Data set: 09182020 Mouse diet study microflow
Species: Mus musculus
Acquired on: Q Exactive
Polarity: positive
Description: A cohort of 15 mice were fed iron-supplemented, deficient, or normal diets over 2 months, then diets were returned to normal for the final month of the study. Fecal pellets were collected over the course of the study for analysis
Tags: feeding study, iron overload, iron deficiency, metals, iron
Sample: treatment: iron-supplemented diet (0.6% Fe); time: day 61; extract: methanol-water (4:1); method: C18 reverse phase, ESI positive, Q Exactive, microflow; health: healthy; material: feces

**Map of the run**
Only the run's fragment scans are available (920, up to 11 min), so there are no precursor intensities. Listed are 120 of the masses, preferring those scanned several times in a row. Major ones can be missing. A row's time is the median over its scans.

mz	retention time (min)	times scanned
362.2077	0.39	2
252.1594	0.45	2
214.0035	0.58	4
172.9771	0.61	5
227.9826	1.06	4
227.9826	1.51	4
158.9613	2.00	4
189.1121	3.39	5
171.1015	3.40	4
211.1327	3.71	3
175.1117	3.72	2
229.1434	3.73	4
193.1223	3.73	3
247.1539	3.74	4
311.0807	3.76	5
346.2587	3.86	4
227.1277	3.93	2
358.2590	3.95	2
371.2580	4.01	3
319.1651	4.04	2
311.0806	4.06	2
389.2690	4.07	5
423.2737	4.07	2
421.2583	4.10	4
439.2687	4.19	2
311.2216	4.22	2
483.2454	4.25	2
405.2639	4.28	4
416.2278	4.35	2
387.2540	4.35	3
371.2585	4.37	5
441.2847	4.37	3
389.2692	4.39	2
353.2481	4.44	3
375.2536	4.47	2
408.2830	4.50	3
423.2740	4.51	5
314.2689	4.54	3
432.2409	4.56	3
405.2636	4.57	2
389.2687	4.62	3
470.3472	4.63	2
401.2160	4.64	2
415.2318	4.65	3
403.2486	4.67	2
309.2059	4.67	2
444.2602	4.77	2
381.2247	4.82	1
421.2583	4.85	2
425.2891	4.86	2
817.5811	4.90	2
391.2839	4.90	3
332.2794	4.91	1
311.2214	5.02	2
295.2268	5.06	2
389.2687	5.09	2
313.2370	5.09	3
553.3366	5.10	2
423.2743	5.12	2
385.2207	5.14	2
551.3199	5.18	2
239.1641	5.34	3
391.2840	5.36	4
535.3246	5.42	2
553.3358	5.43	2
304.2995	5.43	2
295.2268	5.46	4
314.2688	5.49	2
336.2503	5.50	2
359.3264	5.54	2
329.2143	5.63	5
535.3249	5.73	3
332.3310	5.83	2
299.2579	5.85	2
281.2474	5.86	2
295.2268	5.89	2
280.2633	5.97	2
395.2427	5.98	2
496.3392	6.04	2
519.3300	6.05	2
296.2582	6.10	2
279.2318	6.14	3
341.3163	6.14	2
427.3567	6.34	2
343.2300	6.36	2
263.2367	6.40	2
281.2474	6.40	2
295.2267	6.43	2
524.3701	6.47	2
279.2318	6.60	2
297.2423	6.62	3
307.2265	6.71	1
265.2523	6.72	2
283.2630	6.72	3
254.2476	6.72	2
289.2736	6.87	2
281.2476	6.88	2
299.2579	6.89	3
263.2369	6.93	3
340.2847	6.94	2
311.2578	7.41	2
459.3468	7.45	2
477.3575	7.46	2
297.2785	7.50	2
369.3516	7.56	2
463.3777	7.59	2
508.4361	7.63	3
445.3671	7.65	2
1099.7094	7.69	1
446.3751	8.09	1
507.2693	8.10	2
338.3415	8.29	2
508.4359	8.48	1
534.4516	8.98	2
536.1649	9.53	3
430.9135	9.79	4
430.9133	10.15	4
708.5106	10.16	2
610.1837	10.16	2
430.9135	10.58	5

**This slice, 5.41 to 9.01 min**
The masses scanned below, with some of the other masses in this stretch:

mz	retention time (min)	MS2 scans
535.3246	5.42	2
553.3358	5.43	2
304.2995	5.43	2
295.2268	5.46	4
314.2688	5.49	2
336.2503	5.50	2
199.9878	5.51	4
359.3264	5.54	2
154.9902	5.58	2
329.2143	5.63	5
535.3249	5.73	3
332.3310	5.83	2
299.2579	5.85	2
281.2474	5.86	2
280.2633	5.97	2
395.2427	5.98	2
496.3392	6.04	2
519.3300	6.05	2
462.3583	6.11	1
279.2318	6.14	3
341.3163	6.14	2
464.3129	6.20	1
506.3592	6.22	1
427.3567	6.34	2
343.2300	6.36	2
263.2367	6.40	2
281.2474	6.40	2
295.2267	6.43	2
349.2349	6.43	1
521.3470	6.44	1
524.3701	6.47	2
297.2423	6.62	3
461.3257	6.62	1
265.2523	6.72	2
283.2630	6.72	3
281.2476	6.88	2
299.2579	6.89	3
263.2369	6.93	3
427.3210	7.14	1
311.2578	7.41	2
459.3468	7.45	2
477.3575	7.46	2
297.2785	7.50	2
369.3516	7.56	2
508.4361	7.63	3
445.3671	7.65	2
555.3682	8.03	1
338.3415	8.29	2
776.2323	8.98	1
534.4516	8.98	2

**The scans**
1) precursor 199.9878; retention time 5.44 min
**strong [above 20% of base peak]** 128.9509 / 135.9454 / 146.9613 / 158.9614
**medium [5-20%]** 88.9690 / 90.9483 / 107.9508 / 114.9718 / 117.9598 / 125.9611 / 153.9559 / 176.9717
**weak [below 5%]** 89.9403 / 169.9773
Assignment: Likely inorganic or metal-containing ion.

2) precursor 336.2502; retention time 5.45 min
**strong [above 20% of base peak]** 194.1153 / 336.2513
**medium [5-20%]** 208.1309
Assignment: Likely formula C18H35NO3 ([M+Na]+, ion C18H35NNaO3+). Class: Carboxylic acids and derivatives. This scan alone may not settle the call.
Peaks:
m/z 336.2513 C18H35NNaO3+ (precursor)
m/z 208.1309 C10H19NNaO2+
m/z 194.1153 C9H17NNaO2+
Candidates for C18H35NO3 [M+Na]+, with the chance of each:
N-palmitoylglycine, CCCCCCCCCCCCCCCC(=O)NCC(=O)O: 0.19
9-(nonanoylamino)nonanoic Acid, CCCCCCCCC(=O)NCCCCCCCCC(=O)O: 0.03
something else: 0.78

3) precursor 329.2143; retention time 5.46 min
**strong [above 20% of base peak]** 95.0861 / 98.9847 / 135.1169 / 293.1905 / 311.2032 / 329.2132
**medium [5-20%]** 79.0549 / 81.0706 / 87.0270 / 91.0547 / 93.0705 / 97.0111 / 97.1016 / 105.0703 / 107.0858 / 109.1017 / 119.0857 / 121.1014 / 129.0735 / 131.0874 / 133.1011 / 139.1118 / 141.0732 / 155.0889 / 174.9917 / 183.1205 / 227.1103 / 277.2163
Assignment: Ion formula probably C18H33O3S+.
Peaks:
m/z 329.2132 C18H33O3S+ (precursor)
m/z 277.2163 C18H29O2+
m/z 227.1103 C12H19O2S+
m/z 183.1205 C11H19S+
m/z 155.0889 C9H15S+
m/z 141.0732 C8H13S+
m/z 139.1118 C9H15O+
m/z 129.0735 C7H13S+
m/z 119.0857 C9H11+
m/z 109.1017 C8H13+
m/z 107.0858 C8H11+
m/z 105.0703 C8H9+
m/z 97.1016 C7H13+
m/z 97.0111 C5H5S+
m/z 95.0861 C7H11+
m/z 93.0705 C7H9+
m/z 91.0547 C7H7+
m/z 87.0270 C4H7S+
m/z 81.0706 C6H9+
m/z 79.0549 C6H7+

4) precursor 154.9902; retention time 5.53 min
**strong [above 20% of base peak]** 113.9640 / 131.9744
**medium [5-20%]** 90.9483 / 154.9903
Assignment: Likely inorganic or metal-containing ion.

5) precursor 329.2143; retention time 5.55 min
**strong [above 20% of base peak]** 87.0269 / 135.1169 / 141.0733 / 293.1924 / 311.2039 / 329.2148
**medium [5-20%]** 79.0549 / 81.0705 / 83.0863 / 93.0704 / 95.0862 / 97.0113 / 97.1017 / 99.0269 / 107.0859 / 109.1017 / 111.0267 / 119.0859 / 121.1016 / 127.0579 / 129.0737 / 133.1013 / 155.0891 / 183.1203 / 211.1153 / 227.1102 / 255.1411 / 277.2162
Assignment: Ion formula probably C18H33O3S+.
Peaks:
m/z 329.2148 C18H33O3S+ (precursor)
m/z 311.2039 C18H31O2S+
m/z 277.2162 C18H29O2+
m/z 255.1411 C14H23O2S+
m/z 227.1102 C12H19O2S+
m/z 211.1153 C12H19OS+
m/z 183.1203 C11H19S+
m/z 155.0891 C9H15S+
m/z 141.0733 C8H13S+
m/z 129.0737 C7H13S+
m/z 127.0579 C7H11S+
m/z 119.0859 C9H11+
m/z 111.0267 C6H7S+
m/z 109.1017 C8H13+
m/z 107.0859 C8H11+
m/z 99.0269 C5H7S+
m/z 97.1017 C7H13+
m/z 97.0113 C5H5S+
m/z 95.0862 C7H11+
m/z 93.0704 C7H9+
m/z 87.0269 C4H7S+
m/z 83.0863 C6H11+
m/z 81.0705 C6H9+
m/z 79.0549 C6H7+

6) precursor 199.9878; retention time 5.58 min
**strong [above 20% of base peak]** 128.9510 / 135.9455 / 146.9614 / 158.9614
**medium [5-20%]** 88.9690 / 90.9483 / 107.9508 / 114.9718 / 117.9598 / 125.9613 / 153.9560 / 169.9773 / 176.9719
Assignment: Likely inorganic or metal-containing ion.

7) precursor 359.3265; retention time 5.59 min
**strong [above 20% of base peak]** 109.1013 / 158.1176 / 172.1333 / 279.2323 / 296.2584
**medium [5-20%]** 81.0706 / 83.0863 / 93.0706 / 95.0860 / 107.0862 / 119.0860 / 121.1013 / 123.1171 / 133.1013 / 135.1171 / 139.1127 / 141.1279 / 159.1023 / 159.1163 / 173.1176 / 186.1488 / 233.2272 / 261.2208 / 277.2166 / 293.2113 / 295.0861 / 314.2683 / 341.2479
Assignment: Ion formula probably C20H43N2O3+.
Peaks:
m/z 296.2584 C18H34NO2+
m/z 233.2272 C17H29+
m/z 186.1488 C10H20NO2+
m/z 173.1176 C9H17O3+
m/z 172.1333 C9H18NO2+
m/z 159.1023 C8H15O3+
m/z 158.1176 C8H16NO2+
m/z 141.1279 C9H17O+
m/z 139.1127 C9H15O+
m/z 123.1171 C9H15+
m/z 119.0860 C9H11+
m/z 109.1013 C8H13+
m/z 107.0862 C8H11+
m/z 95.0860 C7H11+
m/z 93.0706 C7H9+
m/z 83.0863 C6H11+
m/z 81.0706 C6H9+

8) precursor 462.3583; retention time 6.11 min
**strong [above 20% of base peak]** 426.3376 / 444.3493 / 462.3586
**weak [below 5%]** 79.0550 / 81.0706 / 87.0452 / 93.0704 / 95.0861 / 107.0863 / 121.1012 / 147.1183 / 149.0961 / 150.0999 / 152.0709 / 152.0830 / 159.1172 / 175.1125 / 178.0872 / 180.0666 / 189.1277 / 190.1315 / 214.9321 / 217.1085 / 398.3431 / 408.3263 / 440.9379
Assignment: The ion is C28H48NO4+.
Peaks:
m/z 462.3586 C28H48NO4+ (precursor)
m/z 444.3493 C28H46NO3+
m/z 426.3376 C28H44NO2+
m/z 408.3263 C28H42NO+
m/z 398.3431 C27H44NO+
m/z 189.1277 C13H17O+
m/z 180.0666 C9H10NO3+
m/z 178.0872 C10H12NO2+
m/z 175.1125 C12H15O+
m/z 159.1172 C12H15+
m/z 152.0709 C8H10NO2+
m/z 149.0961 C10H13O+
m/z 107.0863 C8H11+
m/z 95.0861 C7H11+
m/z 93.0704 C7H9+
m/z 87.0452 C4H7O2+
m/z 81.0706 C6H9+
m/z 79.0550 C6H7+

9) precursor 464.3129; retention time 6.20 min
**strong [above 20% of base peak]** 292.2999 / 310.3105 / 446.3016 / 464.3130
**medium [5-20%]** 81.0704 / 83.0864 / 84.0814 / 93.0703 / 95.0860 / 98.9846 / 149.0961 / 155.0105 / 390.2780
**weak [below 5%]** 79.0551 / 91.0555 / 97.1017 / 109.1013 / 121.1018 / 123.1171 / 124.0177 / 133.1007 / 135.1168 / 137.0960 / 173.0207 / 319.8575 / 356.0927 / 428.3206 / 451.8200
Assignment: Lipid LPE O-18:2 (C23H46NO6P, [M+H]+), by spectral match. Belongs to ether lysophosphatidylethanolamine.
Peaks:
m/z 464.3130 C23H47NO6P+ (precursor)
m/z 390.2780 C20H41NO4P+
m/z 310.3105 C20H40NO+
m/z 292.2999 C20H38N+
m/z 173.0207 C3H10O6P+
m/z 155.0105 C3H8O5P+
m/z 123.1171 C9H15+
m/z 109.1013 C8H13+
m/z 98.9846 H4O4P+
m/z 97.1017 C7H13+
m/z 95.0860 C7H11+
m/z 93.0703 C7H9+
m/z 84.0814 C5H10N+
m/z 83.0864 C6H11+
m/z 81.0704 C6H9+
m/z 79.0551 C6H7+

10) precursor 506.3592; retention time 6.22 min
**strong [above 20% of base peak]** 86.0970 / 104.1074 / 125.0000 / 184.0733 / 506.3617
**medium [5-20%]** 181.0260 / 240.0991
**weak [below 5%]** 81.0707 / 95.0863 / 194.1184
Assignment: Likely formula C26H52NO6P ([M+H]+, ion C26H53NO6P+). Class: Glycerophospholipids.
Peaks:
m/z 506.3617 C26H53NO6P+ (precursor)
m/z 184.0733 C5H15NO4P+
m/z 181.0260 C5H10O5P+
m/z 125.0000 C2H6O4P+
m/z 104.1074 C5H14NO+
m/z 86.0970 C5H12N+

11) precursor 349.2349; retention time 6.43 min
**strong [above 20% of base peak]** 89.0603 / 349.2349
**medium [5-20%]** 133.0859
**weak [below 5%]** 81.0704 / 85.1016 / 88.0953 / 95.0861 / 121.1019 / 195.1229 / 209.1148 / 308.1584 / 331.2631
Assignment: Ion formula probably C19H34NaO4+.
Peaks:
m/z 349.2349 C19H34NaO4+ (precursor)
m/z 209.1148 C10H18NaO3+
m/z 95.0861 C7H11+
m/z 85.1016 C6H13+
m/z 81.0704 C6H9+

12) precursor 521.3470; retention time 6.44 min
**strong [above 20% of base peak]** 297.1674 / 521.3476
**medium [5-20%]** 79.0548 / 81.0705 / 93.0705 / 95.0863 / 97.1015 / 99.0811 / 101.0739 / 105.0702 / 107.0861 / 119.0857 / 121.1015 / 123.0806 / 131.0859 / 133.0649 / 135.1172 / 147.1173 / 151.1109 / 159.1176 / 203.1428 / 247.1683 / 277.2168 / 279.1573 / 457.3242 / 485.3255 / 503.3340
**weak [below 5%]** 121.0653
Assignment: Ion formula probably C30H49O7+.
Peaks:
m/z 521.3476 C30H49O7+ (precursor)
m/z 277.2168 C18H29O2+
m/z 203.1428 C14H19O+
m/z 159.1176 C12H15+
m/z 133.0649 C9H9O+
m/z 131.0859 C10H11+
m/z 123.0806 C8H11O+
m/z 121.0653 C8H9O+
m/z 119.0857 C9H11+
m/z 107.0861 C8H11+
m/z 105.0702 C8H9+
m/z 99.0811 C6H11O+
m/z 97.1015 C7H13+
m/z 95.0863 C7H11+
m/z 93.0705 C7H9+
m/z 81.0705 C6H9+
m/z 79.0548 C6H7+
Candidates for C30H48O7 [M+H]+, with the chance of each:
Platicodigenin, CC1(C)CCC2(C(=O)O)C(O)CC3(C)C(=CCC4C5(C)CC(O)C(O)C(CO)(CO)C5CCC43C)C2C1: 0.11
something else: 0.89

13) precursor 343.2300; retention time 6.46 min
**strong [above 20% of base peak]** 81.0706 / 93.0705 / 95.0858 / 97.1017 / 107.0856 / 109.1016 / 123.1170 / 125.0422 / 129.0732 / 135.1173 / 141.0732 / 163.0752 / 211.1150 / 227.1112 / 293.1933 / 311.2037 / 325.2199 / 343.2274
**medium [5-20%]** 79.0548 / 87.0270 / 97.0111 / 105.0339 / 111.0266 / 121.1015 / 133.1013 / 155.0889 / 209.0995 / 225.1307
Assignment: Ion formula probably C19H35O3S+.
Peaks:
m/z 343.2274 C19H35O3S+ (precursor)
m/z 325.2199 C19H33O2S+
m/z 293.1933 C18H29OS+
m/z 227.1112 C12H19O2S+
m/z 225.1307 C13H21OS+
m/z 211.1150 C12H19OS+
m/z 163.0752 C10H11O2+
m/z 155.0889 C9H15S+
m/z 141.0732 C8H13S+
m/z 129.0732 C7H13S+
m/z 125.0422 C7H9S+
m/z 123.1170 C9H15+
m/z 111.0266 C6H7S+
m/z 109.1016 C8H13+
m/z 107.0856 C8H11+
m/z 105.0339 C7H5O+
m/z 97.1017 C7H13+
m/z 97.0111 C5H5S+
m/z 95.0858 C7H11+
m/z 93.0705 C7H9+
m/z 87.0270 C4H7S+
m/z 81.0706 C6H9+
m/z 79.0548 C6H7+

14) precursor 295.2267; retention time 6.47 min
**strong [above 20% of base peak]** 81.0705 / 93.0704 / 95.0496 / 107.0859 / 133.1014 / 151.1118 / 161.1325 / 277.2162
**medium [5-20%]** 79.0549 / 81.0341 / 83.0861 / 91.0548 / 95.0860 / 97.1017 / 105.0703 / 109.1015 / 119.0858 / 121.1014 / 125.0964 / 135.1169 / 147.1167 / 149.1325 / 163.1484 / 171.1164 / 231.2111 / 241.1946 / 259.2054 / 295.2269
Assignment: Likely formula C18H30O3 ([M+H]+, ion C18H31O3+). Class: Fatty Acyls.
Peaks:
m/z 295.2269 C18H31O3+ (precursor)
m/z 277.2162 C18H29O2+
m/z 231.2111 C17H27+
m/z 163.1484 C12H19+
m/z 161.1325 C12H17+
m/z 151.1118 C10H15O+
m/z 149.1325 C11H17+
m/z 125.0964 C8H13O+
m/z 119.0858 C9H11+
m/z 109.1015 C8H13+
m/z 107.0859 C8H11+
m/z 105.0703 C8H9+
m/z 97.1017 C7H13+
m/z 95.0860 C7H11+
m/z 95.0496 C6H7O+
m/z 93.0704 C7H9+
m/z 91.0548 C7H7+
m/z 83.0861 C6H11+
m/z 81.0705 C6H9+
m/z 81.0341 C5H5O+
m/z 79.0549 C6H7+

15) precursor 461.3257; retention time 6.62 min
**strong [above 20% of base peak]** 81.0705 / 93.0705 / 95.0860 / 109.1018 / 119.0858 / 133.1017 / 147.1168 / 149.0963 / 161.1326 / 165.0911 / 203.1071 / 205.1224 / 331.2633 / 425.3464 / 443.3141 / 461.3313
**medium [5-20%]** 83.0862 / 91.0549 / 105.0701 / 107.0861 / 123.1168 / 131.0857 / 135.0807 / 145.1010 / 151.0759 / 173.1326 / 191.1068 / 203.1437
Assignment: Ion formula probably C28H45O5+.
Peaks:
m/z 461.3313 C28H45O5+ (precursor)
m/z 331.2633 C22H35O2+
m/z 205.1224 C13H17O2+
m/z 203.1437 C14H19O+
m/z 203.1071 C13H15O2+
m/z 191.1068 C12H15O2+
m/z 173.1326 C13H17+
m/z 165.0911 C10H13O2+
m/z 161.1326 C12H17+
m/z 151.0759 C9H11O2+
m/z 149.0963 C10H13O+
m/z 145.1010 C11H13+
m/z 135.0807 C9H11O+
m/z 131.0857 C10H11+
m/z 123.1168 C9H15+
m/z 119.0858 C9H11+
m/z 109.1018 C8H13+
m/z 107.0861 C8H11+
m/z 105.0701 C8H9+
m/z 95.0860 C7H11+
m/z 93.0705 C7H9+
m/z 91.0549 C7H7+
m/z 83.0862 C6H11+
m/z 81.0705 C6H9+

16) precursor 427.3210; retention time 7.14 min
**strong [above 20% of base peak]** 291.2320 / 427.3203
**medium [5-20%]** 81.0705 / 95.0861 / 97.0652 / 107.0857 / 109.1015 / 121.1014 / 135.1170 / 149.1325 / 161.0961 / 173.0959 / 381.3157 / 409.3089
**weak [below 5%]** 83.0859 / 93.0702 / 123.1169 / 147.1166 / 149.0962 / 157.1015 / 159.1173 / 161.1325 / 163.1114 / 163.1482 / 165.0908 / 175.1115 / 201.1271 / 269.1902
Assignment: Level 3: related to the [M+H]+ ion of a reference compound, CC(C)CCCC(C)C1CCC2C3=CC=C4CC(=O)CCC4(C)C3CCC21C, with +CO2 (+43.9898 Da). That gives C28H42O3 ([M+H]+). The scaffold is a hypothesis.
Peaks:
m/z 427.3203 C28H43O3+ (precursor)
m/z 291.2320 C19H31O2+
m/z 201.1271 C14H17O+
m/z 175.1115 C12H15O+
m/z 173.0959 C12H13O+
m/z 165.0908 C10H13O2+
m/z 163.1482 C12H19+
m/z 163.1114 C11H15O+
m/z 161.0961 C11H13O+
m/z 159.1173 C12H15+
m/z 157.1015 C12H13+
m/z 149.1325 C11H17+
m/z 149.0962 C10H13O+
m/z 123.1169 C9H15+
m/z 109.1015 C8H13+
m/z 107.0857 C8H11+
m/z 97.0652 C6H9O+
m/z 95.0861 C7H11+

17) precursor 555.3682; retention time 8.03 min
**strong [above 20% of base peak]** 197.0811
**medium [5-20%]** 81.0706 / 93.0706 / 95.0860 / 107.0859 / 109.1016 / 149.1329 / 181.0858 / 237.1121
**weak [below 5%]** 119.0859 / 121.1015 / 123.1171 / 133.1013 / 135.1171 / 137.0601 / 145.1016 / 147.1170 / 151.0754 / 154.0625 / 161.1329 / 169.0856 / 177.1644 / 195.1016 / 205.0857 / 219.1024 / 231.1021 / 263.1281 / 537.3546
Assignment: The ion is C34H51O6+.
Peaks:
m/z 263.1281 C15H19O4+
m/z 237.1121 C13H17O4+
m/z 231.1021 C14H15O3+
m/z 197.0811 C10H13O4+
m/z 181.0858 C10H13O3+
m/z 169.0856 C9H13O3+
m/z 151.0754 C9H11O2+
m/z 149.1329 C11H17+
m/z 123.1171 C9H15+
m/z 109.1016 C8H13+
m/z 107.0859 C8H11+
m/z 95.0860 C7H11+
m/z 93.0706 C7H9+
m/z 81.0706 C6H9+

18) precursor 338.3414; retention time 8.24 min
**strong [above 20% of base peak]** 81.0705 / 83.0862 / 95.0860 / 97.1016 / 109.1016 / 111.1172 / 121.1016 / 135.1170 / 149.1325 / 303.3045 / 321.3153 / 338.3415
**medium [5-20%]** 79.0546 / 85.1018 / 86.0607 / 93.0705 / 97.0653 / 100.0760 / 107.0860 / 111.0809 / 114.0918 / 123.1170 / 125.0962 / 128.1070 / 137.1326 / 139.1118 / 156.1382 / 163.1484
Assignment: Likely formula C22H43NO ([M+H]+, ion C22H44NO+). Class: Fatty Acyls.
Peaks:
m/z 338.3415 C22H44NO+ (precursor)
m/z 321.3153 C22H41O+
m/z 303.3045 C22H39+
m/z 163.1484 C12H19+
m/z 156.1382 C9H18NO+
m/z 149.1325 C11H17+
m/z 139.1118 C9H15O+
m/z 137.1326 C10H17+
m/z 128.1070 C7H14NO+
m/z 125.0962 C8H13O+
m/z 123.1170 C9H15+
m/z 114.0918 C6H12NO+
m/z 111.1172 C8H15+
m/z 111.0809 C7H11O+
m/z 109.1016 C8H13+
m/z 107.0860 C8H11+
m/z 100.0760 C5H10NO+
m/z 97.1016 C7H13+
m/z 97.0653 C6H9O+
m/z 95.0860 C7H11+
m/z 93.0705 C7H9+
m/z 86.0607 C4H8NO+
m/z 85.1018 C6H13+
m/z 83.0862 C6H11+
m/z 81.0705 C6H9+
m/z 79.0546 C6H7+

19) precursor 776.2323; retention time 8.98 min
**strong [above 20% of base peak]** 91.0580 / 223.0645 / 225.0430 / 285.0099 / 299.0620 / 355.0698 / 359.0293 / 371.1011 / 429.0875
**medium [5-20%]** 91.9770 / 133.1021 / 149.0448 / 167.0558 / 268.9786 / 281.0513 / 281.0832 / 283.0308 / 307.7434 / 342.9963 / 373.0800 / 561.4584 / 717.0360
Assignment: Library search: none. Formula: undetermined. Fragments with one fitting formula: 149.0448 C5H9O5+.

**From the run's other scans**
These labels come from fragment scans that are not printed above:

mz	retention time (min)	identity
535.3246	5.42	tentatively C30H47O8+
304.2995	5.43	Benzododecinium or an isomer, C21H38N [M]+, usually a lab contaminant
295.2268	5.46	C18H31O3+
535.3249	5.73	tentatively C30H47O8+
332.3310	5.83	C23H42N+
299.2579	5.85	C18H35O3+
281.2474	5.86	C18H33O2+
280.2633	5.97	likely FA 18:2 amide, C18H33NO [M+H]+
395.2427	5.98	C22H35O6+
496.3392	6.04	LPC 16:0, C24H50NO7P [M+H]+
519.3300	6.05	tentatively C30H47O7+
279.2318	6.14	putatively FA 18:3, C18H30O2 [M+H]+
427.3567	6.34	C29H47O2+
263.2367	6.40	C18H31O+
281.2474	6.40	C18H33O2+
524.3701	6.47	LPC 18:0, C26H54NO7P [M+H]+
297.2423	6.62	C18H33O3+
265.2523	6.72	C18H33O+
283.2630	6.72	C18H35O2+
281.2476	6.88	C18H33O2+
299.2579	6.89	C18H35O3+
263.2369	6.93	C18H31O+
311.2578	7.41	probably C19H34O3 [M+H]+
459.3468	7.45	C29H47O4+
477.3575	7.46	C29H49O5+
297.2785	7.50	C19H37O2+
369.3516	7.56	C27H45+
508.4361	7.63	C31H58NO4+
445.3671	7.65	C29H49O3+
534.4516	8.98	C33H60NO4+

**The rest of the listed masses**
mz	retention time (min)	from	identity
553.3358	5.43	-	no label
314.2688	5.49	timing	probably [M+H]+ of the molecule that gives 336.2503 (C18H35NO3)
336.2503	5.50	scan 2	probably C18H35NO3 [M+Na]+
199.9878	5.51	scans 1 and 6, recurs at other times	probably an inorganic or metal-containing ion (perhaps background, or a peak's tail)
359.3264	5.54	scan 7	tentatively C20H43N2O3+
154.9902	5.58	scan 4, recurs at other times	probably an inorganic or metal-containing ion (perhaps background, or a peak's tail)
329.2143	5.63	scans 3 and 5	tentatively C18H33O3S+
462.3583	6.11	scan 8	C28H48NO4+
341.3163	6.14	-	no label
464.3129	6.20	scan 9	putatively LPE O-18:2, C23H46NO6P [M+H]+
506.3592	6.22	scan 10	probably C26H52NO6P [M+H]+
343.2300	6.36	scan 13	tentatively C19H35O3S+
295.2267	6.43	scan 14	probably C18H30O3 [M+H]+
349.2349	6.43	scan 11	tentatively C19H34NaO4+
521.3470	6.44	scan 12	tentatively C30H49O7+
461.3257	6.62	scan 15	tentatively C28H45O5+
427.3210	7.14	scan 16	probably C28H42O3 [M+H]+
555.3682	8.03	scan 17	C34H51O6+
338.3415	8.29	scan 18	probably C22H43NO [M+H]+
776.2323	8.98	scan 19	no label

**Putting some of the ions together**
- At 5.50 min, 2 masses probably come from one molecule, C18H35NO3: 336.2503 [M+Na]+ and 314.2688 [M+H]+.